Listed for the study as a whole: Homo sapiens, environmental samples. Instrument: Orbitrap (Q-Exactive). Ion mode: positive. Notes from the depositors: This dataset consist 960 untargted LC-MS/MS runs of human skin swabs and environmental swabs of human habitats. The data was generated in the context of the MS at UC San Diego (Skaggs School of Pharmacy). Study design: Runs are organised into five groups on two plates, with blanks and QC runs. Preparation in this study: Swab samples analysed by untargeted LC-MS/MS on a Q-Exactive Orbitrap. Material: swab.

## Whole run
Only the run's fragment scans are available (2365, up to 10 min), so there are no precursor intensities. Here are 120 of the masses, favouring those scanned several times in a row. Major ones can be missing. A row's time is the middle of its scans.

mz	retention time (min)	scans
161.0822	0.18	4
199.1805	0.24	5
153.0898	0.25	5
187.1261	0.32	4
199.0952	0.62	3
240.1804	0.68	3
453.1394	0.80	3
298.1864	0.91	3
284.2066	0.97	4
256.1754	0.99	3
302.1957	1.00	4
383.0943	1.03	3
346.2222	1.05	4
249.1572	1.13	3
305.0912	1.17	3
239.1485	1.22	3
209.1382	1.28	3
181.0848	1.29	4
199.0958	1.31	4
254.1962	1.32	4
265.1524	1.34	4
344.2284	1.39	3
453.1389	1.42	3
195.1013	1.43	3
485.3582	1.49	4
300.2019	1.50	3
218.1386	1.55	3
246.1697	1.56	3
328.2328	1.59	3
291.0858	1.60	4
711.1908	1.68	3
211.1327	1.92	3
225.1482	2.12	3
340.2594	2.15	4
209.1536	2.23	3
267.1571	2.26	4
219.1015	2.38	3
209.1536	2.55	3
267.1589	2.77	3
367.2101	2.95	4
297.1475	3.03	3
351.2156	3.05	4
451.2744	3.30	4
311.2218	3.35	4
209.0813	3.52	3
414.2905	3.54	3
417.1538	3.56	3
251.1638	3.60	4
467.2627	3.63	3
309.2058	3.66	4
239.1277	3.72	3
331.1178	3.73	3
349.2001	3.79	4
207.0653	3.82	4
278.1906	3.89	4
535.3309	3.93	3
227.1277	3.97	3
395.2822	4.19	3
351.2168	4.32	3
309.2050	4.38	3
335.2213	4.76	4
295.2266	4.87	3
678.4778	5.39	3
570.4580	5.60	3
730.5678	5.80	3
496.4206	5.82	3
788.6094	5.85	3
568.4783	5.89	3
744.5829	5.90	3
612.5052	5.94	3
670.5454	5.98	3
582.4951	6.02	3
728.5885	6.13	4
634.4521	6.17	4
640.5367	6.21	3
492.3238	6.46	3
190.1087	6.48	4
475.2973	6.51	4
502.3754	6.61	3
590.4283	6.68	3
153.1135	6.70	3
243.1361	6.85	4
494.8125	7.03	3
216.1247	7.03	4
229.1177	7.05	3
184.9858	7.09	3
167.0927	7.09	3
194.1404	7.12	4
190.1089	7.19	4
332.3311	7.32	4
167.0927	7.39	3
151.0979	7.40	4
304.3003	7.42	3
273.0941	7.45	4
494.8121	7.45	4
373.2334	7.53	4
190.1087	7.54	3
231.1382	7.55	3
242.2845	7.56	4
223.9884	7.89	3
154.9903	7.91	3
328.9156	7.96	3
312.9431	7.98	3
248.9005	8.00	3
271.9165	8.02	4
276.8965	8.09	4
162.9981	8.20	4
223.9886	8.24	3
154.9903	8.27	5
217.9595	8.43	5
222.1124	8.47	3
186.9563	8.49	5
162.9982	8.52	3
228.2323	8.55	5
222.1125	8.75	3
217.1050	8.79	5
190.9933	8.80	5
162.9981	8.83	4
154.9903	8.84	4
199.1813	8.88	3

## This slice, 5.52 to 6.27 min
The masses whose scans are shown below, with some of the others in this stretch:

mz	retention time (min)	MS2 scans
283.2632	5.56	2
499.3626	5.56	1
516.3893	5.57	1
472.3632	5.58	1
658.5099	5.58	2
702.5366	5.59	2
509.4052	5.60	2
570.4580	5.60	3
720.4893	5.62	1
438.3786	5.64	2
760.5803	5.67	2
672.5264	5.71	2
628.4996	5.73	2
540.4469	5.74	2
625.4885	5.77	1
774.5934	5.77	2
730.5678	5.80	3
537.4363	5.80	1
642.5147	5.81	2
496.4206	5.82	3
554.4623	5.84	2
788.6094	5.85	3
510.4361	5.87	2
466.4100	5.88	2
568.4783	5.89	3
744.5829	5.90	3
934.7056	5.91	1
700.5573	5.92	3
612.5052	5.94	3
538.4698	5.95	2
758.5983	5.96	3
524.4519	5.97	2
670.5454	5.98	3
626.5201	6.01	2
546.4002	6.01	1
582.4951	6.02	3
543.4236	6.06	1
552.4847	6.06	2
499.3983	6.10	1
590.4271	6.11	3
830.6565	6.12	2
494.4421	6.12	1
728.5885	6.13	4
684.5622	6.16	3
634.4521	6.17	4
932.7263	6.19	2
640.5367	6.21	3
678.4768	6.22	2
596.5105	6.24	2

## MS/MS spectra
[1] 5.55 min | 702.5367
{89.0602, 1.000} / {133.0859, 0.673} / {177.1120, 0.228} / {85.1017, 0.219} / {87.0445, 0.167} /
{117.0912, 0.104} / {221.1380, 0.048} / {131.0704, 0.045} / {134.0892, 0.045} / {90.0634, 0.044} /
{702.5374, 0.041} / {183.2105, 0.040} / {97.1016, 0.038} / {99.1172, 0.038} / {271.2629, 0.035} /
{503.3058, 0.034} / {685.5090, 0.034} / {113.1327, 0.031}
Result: Likely formula C35H72O12 ([M+NH4]+, ion C35H76NO12+). Estimated probability 0.80. Class: Organooxygen compounds.
Structure candidates for C35H72O12 [M+NH4]+, most likely first: CCCCCCCCCCCCCOCCOCCOCCOCCOCCOCCOCCOCCOCCOCCOCCO, p=0.47; CC(C)CCCCCCCCCCOCCOCCOCCOCCOCCOCCOCCOCCOCCOCCOCCO, p=0.04; not listed, p=0.49
Assigned peaks: 702.5374: C35H76NO12+ precursor; 221.1380: C10H21O5+; 177.1120: C8H17O4+; 133.0859: C6H13O3+; 131.0704: C6H11O3+; 117.0912: C6H13O2+; 89.0602: C4H9O2+; 87.0445: C4H7O2+; 85.1017: C6H13+

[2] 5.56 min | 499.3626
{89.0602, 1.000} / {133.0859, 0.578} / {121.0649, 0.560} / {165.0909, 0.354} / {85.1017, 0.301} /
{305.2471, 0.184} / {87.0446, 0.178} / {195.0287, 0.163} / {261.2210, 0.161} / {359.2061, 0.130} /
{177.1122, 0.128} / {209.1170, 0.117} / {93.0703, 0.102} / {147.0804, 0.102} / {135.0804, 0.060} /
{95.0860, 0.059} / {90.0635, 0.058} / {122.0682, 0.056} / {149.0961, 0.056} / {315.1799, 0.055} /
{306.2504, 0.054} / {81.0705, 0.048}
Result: Likely formula C28H50O7 ([M+H]+, ion C28H51O7+). Estimated probability 0.97.
Structure candidates for C28H50O7 [M+H]+, most likely first: CCCCCCCCCCc1ccc(OCCOCCOCCOCCOCCOCCO)cc1, p=0.43; not listed, p=0.57
Assigned peaks: 359.2061: C18H31O7+ (loss of C10H20); 315.1799: C16H27O6+ (loss of C12H24O); 305.2471: C20H33O2+ (loss of C8H18O5); 261.2210: C18H29O+; 209.1170: C12H17O3+; 195.0287: C9H7O5+; 165.0909: C10H13O2+; 149.0961: C10H13O+; 147.0804: C10H11O+; 135.0804: C9H11O+; 121.0649: C8H9O+; 95.0860: C7H11+; 93.0703: C7H9+; 87.0446: C4H7O2+; 85.1017: C6H13+; 81.0705: C6H9+

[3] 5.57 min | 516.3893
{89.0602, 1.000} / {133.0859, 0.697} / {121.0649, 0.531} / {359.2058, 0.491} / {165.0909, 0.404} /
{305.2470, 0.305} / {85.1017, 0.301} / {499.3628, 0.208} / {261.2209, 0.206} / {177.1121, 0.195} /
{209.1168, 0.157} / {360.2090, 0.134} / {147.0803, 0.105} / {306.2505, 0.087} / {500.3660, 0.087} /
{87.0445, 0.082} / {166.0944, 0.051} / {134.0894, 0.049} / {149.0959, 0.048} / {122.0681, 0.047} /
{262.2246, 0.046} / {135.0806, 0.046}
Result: Elutes with scan 2, and the two masses fit one molecule, C28H50O7, as [M+H]+ there and [M+NH4]+ here. Tentatively CCCCCCCCCCc1ccc(OCCOCCOCCOCCOCCOCCO)cc1 or a related isomer (C28H50O7, [M+NH4]+). Estimated probability 0.52. Class: Benzene and substituted derivatives.
Structure candidates for C28H50O7 [M+NH4]+, most likely first: CCCCCCCCCCc1ccc(OCCOCCOCCOCCOCCOCCO)cc1, p=0.30; CCCCCCCC(C)(C)c1ccc(OCCOCCOCCOCCOCCOCCO)cc1 (in silico), p=0.03; not listed, p=0.67
Assigned peaks: 499.3628: C28H51O7+ (loss of NH3); 359.2058: C18H31O7+ (loss of C10H23N); 261.2209: C18H29O+; 209.1168: C12H17O3+; 165.0909: C10H13O2+; 149.0959: C10H13O+; 147.0803: C10H11O+; 135.0806: C9H11O+; 121.0649: C8H9O+; 87.0445: C4H7O2+; 85.1017: C6H13+

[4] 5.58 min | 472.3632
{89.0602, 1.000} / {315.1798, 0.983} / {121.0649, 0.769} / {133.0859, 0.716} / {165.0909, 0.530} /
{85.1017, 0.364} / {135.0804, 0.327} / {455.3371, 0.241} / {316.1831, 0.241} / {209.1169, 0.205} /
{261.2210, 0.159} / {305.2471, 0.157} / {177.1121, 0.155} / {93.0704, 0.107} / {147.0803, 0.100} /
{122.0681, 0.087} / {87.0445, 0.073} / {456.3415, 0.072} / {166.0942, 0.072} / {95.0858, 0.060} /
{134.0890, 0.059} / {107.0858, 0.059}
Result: The ion is C26H50NO6+. Estimated probability 0.99.
Assigned peaks: 455.3371: C26H47O6+ (loss of NH3); 315.1798: C16H27O6+ (loss of C10H23N); 209.1169: C12H17O3+; 165.0909: C10H13O2+; 147.0803: C10H11O+; 135.0804: C9H11O+; 121.0649: C8H9O+; 107.0858: C8H11+; 95.0858: C7H11+; 93.0704: C7H9+; 87.0445: C4H7O2+; 85.1017: C6H13+

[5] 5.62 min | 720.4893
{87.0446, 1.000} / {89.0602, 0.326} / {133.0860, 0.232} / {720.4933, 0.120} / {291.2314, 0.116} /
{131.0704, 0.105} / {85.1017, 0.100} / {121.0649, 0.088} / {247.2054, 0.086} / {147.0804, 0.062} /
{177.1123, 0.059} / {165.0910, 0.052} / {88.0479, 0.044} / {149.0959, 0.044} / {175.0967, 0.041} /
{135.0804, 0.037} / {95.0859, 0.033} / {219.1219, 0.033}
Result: Likely formula C37H66O12 ([M+NH4]+, ion C37H70NO12+). Estimated probability 0.95. Class: Phenol ethers.
Structure candidates for C37H66O12 [M+NH4]+, most likely first: CCCCCCCCCc1ccc(OCCOCCOCCOCCOCCOCCOCCOCCOCCOCCOC(C)=O)cc1, p=0.47; not listed, p=0.53
Assigned peaks: 720.4933: C37H70NO12+ precursor; 291.2314: C19H31O2+; 247.2054: C17H27O+; 177.1123: C8H17O4+; 175.0967: C8H15O4+; 165.0910: C10H13O2+; 149.0959: C10H13O+; 147.0804: C10H11O+; 133.0860: C6H13O3+; 131.0704: C6H11O3+; 121.0649: C8H9O+; 89.0602: C4H9O2+; 87.0446: C4H7O2+; 85.1017: C6H13+

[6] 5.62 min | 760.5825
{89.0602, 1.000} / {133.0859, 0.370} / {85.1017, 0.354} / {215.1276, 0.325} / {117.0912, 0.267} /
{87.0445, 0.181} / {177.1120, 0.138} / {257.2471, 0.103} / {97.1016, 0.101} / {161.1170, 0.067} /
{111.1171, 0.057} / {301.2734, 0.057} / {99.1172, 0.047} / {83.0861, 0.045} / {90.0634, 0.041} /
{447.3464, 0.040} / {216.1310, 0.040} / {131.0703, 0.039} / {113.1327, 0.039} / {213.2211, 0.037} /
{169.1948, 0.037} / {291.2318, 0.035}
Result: Likely formula C38H78O13 ([M+NH4]+, ion C38H82NO13+). A better scan would help confirm this. Estimated probability 0.78.
Structure candidates for C38H78O13 [M+NH4]+, most likely first: CCCCCCCCCCCCCCOCCOCCOCCOCCOCCOCCOCCOCCOCCOCCOCCOCCO, p=0.28; not listed, p=0.72
Assigned peaks: 301.2734: C18H37O3+; 257.2471: C16H33O2+; 215.1276: C11H19O4+; 177.1120: C8H17O4+; 161.1170: C8H17O3+; 133.0859: C6H13O3+; 117.0912: C6H13O2+; 111.1171: C8H15+; 99.1172: C7H15+; 97.1016: C7H13+; 89.0602: C4H9O2+; 87.0445: C4H7O2+; 85.1017: C6H13+; 83.0861: C6H11+

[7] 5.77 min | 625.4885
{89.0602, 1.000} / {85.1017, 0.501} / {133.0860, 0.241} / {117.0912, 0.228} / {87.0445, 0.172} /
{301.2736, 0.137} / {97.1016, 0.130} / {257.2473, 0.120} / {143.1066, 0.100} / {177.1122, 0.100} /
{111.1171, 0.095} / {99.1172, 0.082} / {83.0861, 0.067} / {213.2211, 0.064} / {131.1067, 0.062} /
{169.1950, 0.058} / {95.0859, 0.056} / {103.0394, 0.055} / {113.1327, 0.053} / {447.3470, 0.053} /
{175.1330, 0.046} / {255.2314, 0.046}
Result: Likely formula C33H68O10 ([M+H]+, ion C33H69O10+). Estimated probability 0.93. Class: Organooxygen compounds.
Assigned peaks: 301.2736: C18H37O3+; 257.2473: C16H33O2+; 255.2314: C16H31O2+; 213.2211: C14H29O+; 177.1122: C8H17O4+; 175.1330: C9H19O3+; 169.1950: C12H25+; 143.1066: C8H15O2+; 133.0860: C6H13O3+; 131.1067: C7H15O2+; 117.0912: C6H13O2+; 113.1327: C8H17+; 111.1171: C8H15+; 103.0394: C4H7O3+; 99.1172: C7H15+; 97.1016: C7H13+; 95.0859: C7H11+; 89.0602: C4H9O2+; 87.0445: C4H7O2+; 85.1017: C6H13+; 83.0861: C6H11+

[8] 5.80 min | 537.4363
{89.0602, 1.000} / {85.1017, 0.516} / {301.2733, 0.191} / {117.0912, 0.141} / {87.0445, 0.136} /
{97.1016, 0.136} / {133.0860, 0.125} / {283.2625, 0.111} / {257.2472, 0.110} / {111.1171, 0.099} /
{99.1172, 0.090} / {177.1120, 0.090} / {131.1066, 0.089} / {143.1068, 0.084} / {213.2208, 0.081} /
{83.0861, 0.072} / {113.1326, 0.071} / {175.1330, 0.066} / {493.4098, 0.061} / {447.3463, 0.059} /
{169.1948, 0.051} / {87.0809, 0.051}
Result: Likely formula C29H60O8 ([M+H]+, ion C29H61O8+). Estimated probability 0.84. Class: Organooxygen compounds.
Structure candidates for C29H60O8 [M+H]+, most likely first: CCCCCCCCCCCCOCCOCCOCCOCCOCCOCCOCCOC(C)C, p=0.11; CCCCCCCCCCCCOCCOCCOCCOCCOCCCCCOCCOCCO, p=0.10; CCCCCCCCCCCCOCC(C)OCC(C)OCC(C)OCCOCCOCCOCCO, p=0.04; not listed, p=0.75
Assigned peaks: 493.4098: C27H57O7+ (loss of C2H4O); 301.2733: C18H37O3+; 283.2625: C18H35O2+; 257.2472: C16H33O2+; 213.2208: C14H29O+; 175.1330: C9H19O3+; 169.1948: C12H25+; 143.1068: C8H15O2+; 131.1066: C7H15O2+; 117.0912: C6H13O2+; 113.1326: C8H17+; 111.1171: C8H15+; 99.1172: C7H15+; 97.1016: C7H13+; 87.0809: C5H11O+; 87.0445: C4H7O2+; 85.1017: C6H13+; 83.0861: C6H11+

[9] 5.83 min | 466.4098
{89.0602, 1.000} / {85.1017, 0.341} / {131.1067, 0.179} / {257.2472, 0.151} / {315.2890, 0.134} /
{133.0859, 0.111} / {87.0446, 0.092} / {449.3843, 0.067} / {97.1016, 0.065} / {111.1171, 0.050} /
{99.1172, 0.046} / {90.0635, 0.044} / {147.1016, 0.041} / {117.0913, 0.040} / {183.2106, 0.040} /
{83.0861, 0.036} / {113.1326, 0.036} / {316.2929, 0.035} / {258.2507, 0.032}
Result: Likely formula C25H52O6 ([M+NH4]+, ion C25H56NO6+). Estimated probability 0.95. Class: Organooxygen compounds.
Structure candidates for C25H52O6 [M+NH4]+, most likely first: CCCCCCCCCCCCOCCOCCOCC(C)OCC(C)OCC(C)O (in silico), p=0.11; CCCCCCCCCCCCOCC(C)OCC(C)OCC(C)OCCOCCO, p=0.06; not listed, p=0.83
Assigned peaks: 449.3843: C25H53O6+ (loss of NH3); 183.2106: C13H27+; 147.1016: C7H15O3+; 131.1067: C7H15O2+; 117.0913: C6H13O2+; 111.1171: C8H15+; 99.1172: C7H15+; 97.1016: C7H13+; 87.0446: C4H7O2+; 85.1017: C6H13+

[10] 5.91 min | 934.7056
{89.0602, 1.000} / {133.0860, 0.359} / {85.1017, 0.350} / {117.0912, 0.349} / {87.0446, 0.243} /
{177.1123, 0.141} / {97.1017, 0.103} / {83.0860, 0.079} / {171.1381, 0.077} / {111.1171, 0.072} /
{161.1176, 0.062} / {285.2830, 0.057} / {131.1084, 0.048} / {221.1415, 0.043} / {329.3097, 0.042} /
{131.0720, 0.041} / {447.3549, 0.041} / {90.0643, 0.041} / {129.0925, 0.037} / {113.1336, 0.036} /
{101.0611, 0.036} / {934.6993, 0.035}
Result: Likely formula C47H96O16 ([M+NH4]+, ion C47H100NO16+). Estimated probability 0.80.
Assigned peaks: 934.6993: C47H100NO16+ precursor; 177.1123: C8H17O4+; 171.1381: C10H19O2+; 161.1176: C8H17O3+; 133.0860: C6H13O3+; 117.0912: C6H13O2+; 111.1171: C8H15+; 97.1017: C7H13+; 89.0602: C4H9O2+; 87.0446: C4H7O2+; 85.1017: C6H13+; 83.0860: C6H11+

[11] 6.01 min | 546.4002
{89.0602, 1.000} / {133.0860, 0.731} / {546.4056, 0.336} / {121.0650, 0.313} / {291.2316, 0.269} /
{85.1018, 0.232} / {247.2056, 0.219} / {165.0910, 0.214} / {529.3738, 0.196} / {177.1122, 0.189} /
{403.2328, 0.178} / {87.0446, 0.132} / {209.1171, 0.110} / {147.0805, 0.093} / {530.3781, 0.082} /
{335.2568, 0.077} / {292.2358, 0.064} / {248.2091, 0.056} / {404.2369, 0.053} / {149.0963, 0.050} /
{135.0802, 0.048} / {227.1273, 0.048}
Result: The ion is C29H56NO8+. Estimated probability 1.00. Class: Benzene and substituted derivatives.
Assigned peaks: 546.4056: C29H56NO8+ precursor; 529.3738: C29H53O8+ (loss of NH3); 403.2328: C20H35O8+ (loss of C9H21N); 291.2316: C19H31O2+; 247.2056: C17H27O+; 227.1273: C12H19O4+; 209.1171: C12H17O3+; 165.0910: C10H13O2+; 149.0963: C10H13O+; 147.0805: C10H11O+; 135.0802: C9H11O+; 121.0650: C8H9O+; 87.0446: C4H7O2+; 85.1018: C6H13+

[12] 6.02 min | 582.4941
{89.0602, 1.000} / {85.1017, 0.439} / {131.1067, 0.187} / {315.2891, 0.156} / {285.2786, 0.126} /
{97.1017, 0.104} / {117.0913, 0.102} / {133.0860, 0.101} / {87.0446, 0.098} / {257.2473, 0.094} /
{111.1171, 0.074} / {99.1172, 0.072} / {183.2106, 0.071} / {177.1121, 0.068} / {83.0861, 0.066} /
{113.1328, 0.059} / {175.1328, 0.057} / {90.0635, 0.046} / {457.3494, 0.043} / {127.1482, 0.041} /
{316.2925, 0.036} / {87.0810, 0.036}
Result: Likely formula C31H64O8 ([M+NH4]+, ion C31H68NO8+). Estimated probability 0.93. Class: Organooxygen compounds.
Assigned peaks: 315.2891: C19H39O3+; 285.2786: C18H37O2+; 257.2473: C16H33O2+; 183.2106: C13H27+; 175.1328: C9H19O3+; 131.1067: C7H15O2+; 127.1482: C9H19+; 117.0913: C6H13O2+; 113.1328: C8H17+; 111.1171: C8H15+; 99.1172: C7H15+; 97.1017: C7H13+; 87.0446: C4H7O2+; 85.1017: C6H13+; 83.0861: C6H11+

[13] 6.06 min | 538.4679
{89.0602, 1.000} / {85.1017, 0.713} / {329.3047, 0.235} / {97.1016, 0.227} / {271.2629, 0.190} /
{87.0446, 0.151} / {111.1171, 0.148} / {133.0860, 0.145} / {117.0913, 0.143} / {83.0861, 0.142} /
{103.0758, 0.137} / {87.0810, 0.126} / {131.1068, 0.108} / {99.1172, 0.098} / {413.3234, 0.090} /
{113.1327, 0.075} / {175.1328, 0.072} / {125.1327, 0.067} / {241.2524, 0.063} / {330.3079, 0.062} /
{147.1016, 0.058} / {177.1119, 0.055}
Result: Likely formula C29H60O7 ([M+NH4]+, ion C29H64NO7+). Estimated probability 0.97. Class: Organooxygen compounds.
Assigned peaks: 271.2629: C17H35O2+; 241.2524: C16H33O+; 175.1328: C9H19O3+; 147.1016: C7H15O3+; 131.1068: C7H15O2+; 125.1327: C9H17+; 117.0913: C6H13O2+; 113.1327: C8H17+; 111.1171: C8H15+; 103.0758: C5H11O2+; 99.1172: C7H15+; 97.1016: C7H13+; 87.0810: C5H11O+; 87.0446: C4H7O2+; 85.1017: C6H13+; 83.0861: C6H11+

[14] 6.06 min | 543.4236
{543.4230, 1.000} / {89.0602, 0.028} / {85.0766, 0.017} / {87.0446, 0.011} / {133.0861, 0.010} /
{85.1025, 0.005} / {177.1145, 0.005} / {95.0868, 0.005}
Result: Likely formula C29H60O7 ([M+Na]+, ion C29H60NaO7+). Estimated probability 0.91. Class: Organooxygen compounds. This ion alone may not settle the call.
Assigned peaks: 543.4230: C29H60NaO7+ precursor; 87.0446: C4H7O2+

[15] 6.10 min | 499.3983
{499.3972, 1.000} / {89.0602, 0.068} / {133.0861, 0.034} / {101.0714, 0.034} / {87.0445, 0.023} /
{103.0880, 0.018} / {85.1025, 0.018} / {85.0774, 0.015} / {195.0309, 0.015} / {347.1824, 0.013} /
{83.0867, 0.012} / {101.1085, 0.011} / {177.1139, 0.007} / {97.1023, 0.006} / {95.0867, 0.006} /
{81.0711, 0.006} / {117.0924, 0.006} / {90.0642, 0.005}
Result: Best ion formula, uncertain: C27H56NaO6+. This ion alone may not settle the call.

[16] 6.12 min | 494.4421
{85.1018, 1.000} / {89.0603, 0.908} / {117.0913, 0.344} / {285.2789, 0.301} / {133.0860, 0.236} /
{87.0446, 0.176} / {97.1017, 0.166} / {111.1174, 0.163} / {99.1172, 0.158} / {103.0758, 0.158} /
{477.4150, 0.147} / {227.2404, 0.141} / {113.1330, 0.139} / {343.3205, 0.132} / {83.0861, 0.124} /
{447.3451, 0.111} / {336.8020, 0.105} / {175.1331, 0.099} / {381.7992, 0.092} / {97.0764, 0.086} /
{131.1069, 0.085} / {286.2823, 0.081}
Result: Tentatively CCCCCCCCCCCCCCOCC(C)OCC(C)OCC(C)OCCOCCO or a related isomer (C27H56O6, [M+NH4]+). Estimated probability 0.50.
Structure candidates for C27H56O6 [M+NH4]+, most likely first: CCCCCCCCCCCCCCOCC(C)OCC(C)OCC(C)OCCOCCO, p=0.24; CCCCCCCCCCCCCCOCCOCCOCC(C)OCCOCCOCC (in silico), p=0.04; not listed, p=0.72
Assigned peaks: 477.4150: C27H57O6+ (loss of NH3); 175.1331: C9H19O3+; 131.1069: C7H15O2+; 117.0913: C6H13O2+; 113.1330: C8H17+; 111.1174: C8H15+; 103.0758: C5H11O2+; 99.1172: C7H15+; 97.1017: C7H13+; 87.0446: C4H7O2+; 85.1018: C6H13+; 83.0861: C6H11+

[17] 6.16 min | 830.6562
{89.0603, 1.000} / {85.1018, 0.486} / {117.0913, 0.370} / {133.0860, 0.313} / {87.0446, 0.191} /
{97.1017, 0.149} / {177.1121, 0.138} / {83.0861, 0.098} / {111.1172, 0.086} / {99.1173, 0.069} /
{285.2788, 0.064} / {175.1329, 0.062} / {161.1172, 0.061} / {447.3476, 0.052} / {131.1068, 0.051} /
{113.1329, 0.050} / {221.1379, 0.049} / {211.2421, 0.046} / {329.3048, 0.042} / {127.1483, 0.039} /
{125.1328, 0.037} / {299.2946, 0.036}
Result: Likely formula C43H88O13 ([M+NH4]+, ion C43H92NO13+). Estimated probability 0.94. Class: Organooxygen compounds.
Assigned peaks: 447.3476: C28H47O4+; 329.3048: C20H41O3+; 285.2788: C18H37O2+; 221.1379: C10H21O5+; 211.2421: C15H31+; 177.1121: C8H17O4+; 175.1329: C9H19O3+; 161.1172: C8H17O3+; 133.0860: C6H13O3+; 131.1068: C7H15O2+; 117.0913: C6H13O2+; 113.1329: C8H17+; 111.1172: C8H15+; 99.1173: C7H15+; 97.1017: C7H13+; 89.0603: C4H9O2+; 87.0446: C4H7O2+; 85.1018: C6H13+; 83.0861: C6H11+

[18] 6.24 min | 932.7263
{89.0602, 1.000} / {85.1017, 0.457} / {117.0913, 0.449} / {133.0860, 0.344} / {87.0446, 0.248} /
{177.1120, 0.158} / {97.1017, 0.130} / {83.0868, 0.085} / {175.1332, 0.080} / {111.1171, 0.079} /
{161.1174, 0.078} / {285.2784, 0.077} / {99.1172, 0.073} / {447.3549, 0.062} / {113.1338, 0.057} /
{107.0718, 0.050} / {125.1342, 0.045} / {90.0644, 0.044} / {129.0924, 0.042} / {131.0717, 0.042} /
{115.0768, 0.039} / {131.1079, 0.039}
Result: Likely formula C48H98O15 ([M+NH4]+, ion C48H102NO15+). Estimated probability 0.71.
Assigned peaks: 285.2784: C18H37O2+; 177.1120: C8H17O4+; 175.1332: C9H19O3+; 161.1174: C8H17O3+; 133.0860: C6H13O3+; 117.0913: C6H13O2+; 111.1171: C8H15+; 99.1172: C7H15+; 97.1017: C7H13+; 89.0602: C4H9O2+; 87.0446: C4H7O2+; 85.1017: C6H13+

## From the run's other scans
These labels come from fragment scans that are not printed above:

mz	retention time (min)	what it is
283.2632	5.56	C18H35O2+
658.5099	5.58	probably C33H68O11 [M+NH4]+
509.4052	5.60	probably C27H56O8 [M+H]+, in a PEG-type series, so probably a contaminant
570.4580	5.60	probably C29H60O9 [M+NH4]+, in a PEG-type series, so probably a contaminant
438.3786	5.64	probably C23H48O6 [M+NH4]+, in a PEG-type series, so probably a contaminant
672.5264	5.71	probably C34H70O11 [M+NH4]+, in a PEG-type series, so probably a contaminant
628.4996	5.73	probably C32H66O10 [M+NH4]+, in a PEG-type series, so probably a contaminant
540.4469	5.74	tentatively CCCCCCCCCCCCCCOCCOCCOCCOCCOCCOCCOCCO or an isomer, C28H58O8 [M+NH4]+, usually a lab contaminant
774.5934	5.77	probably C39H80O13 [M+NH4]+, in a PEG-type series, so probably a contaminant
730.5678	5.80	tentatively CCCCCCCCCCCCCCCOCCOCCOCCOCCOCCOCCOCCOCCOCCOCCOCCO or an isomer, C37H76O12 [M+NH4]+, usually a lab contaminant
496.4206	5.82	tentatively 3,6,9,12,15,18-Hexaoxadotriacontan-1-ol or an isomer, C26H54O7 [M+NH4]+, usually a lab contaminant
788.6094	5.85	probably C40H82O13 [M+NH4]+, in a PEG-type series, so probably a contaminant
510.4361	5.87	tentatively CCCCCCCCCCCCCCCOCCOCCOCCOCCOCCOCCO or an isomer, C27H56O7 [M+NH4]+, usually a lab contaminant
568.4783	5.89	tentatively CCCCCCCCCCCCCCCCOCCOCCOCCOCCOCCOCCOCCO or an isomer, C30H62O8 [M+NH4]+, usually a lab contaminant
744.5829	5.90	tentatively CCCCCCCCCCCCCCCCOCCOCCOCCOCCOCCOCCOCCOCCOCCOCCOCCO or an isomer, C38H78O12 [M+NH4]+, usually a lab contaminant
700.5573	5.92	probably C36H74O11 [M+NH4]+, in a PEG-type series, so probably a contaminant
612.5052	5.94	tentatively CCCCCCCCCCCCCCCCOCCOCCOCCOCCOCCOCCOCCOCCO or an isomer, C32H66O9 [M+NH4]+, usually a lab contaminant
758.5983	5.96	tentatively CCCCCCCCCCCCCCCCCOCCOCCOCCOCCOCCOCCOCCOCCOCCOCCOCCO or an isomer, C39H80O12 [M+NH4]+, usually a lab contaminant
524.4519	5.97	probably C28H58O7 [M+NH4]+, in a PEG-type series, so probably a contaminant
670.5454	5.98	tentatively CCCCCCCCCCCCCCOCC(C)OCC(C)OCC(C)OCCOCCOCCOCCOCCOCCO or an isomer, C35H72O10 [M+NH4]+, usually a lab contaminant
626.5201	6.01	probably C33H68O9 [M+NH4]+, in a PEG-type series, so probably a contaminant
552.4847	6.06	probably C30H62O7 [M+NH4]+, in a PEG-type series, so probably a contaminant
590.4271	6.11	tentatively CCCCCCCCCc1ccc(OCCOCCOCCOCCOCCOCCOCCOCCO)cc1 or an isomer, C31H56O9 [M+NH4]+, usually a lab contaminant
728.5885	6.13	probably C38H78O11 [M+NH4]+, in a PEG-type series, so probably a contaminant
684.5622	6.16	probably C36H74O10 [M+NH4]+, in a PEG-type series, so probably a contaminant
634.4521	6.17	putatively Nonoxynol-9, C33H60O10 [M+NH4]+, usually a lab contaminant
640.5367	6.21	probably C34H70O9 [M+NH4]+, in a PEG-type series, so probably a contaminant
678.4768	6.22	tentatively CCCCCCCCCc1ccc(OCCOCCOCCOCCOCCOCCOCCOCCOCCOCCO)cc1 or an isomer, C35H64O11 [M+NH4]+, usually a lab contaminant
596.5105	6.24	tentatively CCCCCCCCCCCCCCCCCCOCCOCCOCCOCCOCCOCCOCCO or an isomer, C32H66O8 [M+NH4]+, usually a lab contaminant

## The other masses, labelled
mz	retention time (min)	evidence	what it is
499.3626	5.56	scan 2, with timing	probably [M+H]+ of the molecule that gives 516.3893 (tentatively CCCCCCCCCCc1ccc(OCCOCCOCCOCCOCCOCCO)cc1 or an isomer), usually a lab contaminant
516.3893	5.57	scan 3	tentatively CCCCCCCCCCc1ccc(OCCOCCOCCOCCOCCOCCO)cc1 or an isomer, C28H50O7 [M+NH4]+, usually a lab contaminant
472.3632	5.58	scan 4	C26H50NO6+
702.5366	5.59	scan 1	probably C35H72O12 [M+NH4]+
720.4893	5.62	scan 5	probably C37H66O12 [M+NH4]+, in a PEG-type series, so probably a contaminant
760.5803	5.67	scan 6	probably C38H78O13 [M+NH4]+, in a PEG-type series, so probably a contaminant
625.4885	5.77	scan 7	probably C33H68O10 [M+H]+
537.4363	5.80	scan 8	probably C29H60O8 [M+H]+
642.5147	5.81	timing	probably [M+NH4]+ of the molecule that gives 625.4885 (C33H68O10)
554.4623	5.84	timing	probably [M+NH4]+ of the molecule that gives 537.4363 (C29H60O8)
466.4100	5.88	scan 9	probably C25H52O6 [M+NH4]+, in a PEG-type series, so probably a contaminant
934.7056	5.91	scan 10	probably C47H96O16 [M+NH4]+, in a PEG-type series, so probably a contaminant
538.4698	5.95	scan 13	probably C29H60O7 [M+NH4]+, in a PEG-type series, so probably a contaminant
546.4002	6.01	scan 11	C29H56NO8+, in a PEG-type series, so probably a contaminant
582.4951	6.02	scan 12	probably C31H64O8 [M+NH4]+, in a PEG-type series, so probably a contaminant
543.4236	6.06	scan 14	probably C29H60O7 [M+Na]+
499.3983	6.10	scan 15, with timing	probably [M+Na]+ of the molecule that gives 494.4421 (tentatively CCCCCCCCCCCCCCOCC(C)OCC(C)OCC(C)OCCOCCO or an isomer), usually a lab contaminant
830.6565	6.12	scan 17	probably C43H88O13 [M+NH4]+, in a PEG-type series, so probably a contaminant
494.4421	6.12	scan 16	tentatively CCCCCCCCCCCCCCOCC(C)OCC(C)OCC(C)OCCOCCO or an isomer, C27H56O6 [M+NH4]+, usually a lab contaminant
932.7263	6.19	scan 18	probably C48H98O15 [M+NH4]+

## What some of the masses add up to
- At 5.57 min, 2 masses probably come from one molecule, tentatively CCCCCCCCCCc1ccc(OCCOCCOCCOCCOCCOCCO)cc1 or an isomer (C28H50O7), usually a lab contaminant: 516.3893 [M+NH4]+ and 499.3626 [M+H]+.
- At 5.77 min, 2 masses probably come from one molecule, C33H68O10: 625.4885 [M+H]+ and 642.5147 [M+NH4]+.
- At 5.80 min, 2 masses probably come from one molecule, C29H60O8: 537.4363 [M+H]+ and 554.4623 [M+NH4]+.
- At 6.12 min, 2 masses probably come from one molecule, tentatively CCCCCCCCCCCCCCOCC(C)OCC(C)OCC(C)OCCOCCO or an isomer (C27H56O6), usually a lab contaminant: 494.4421 [M+NH4]+ and 499.3983 [M+Na]+.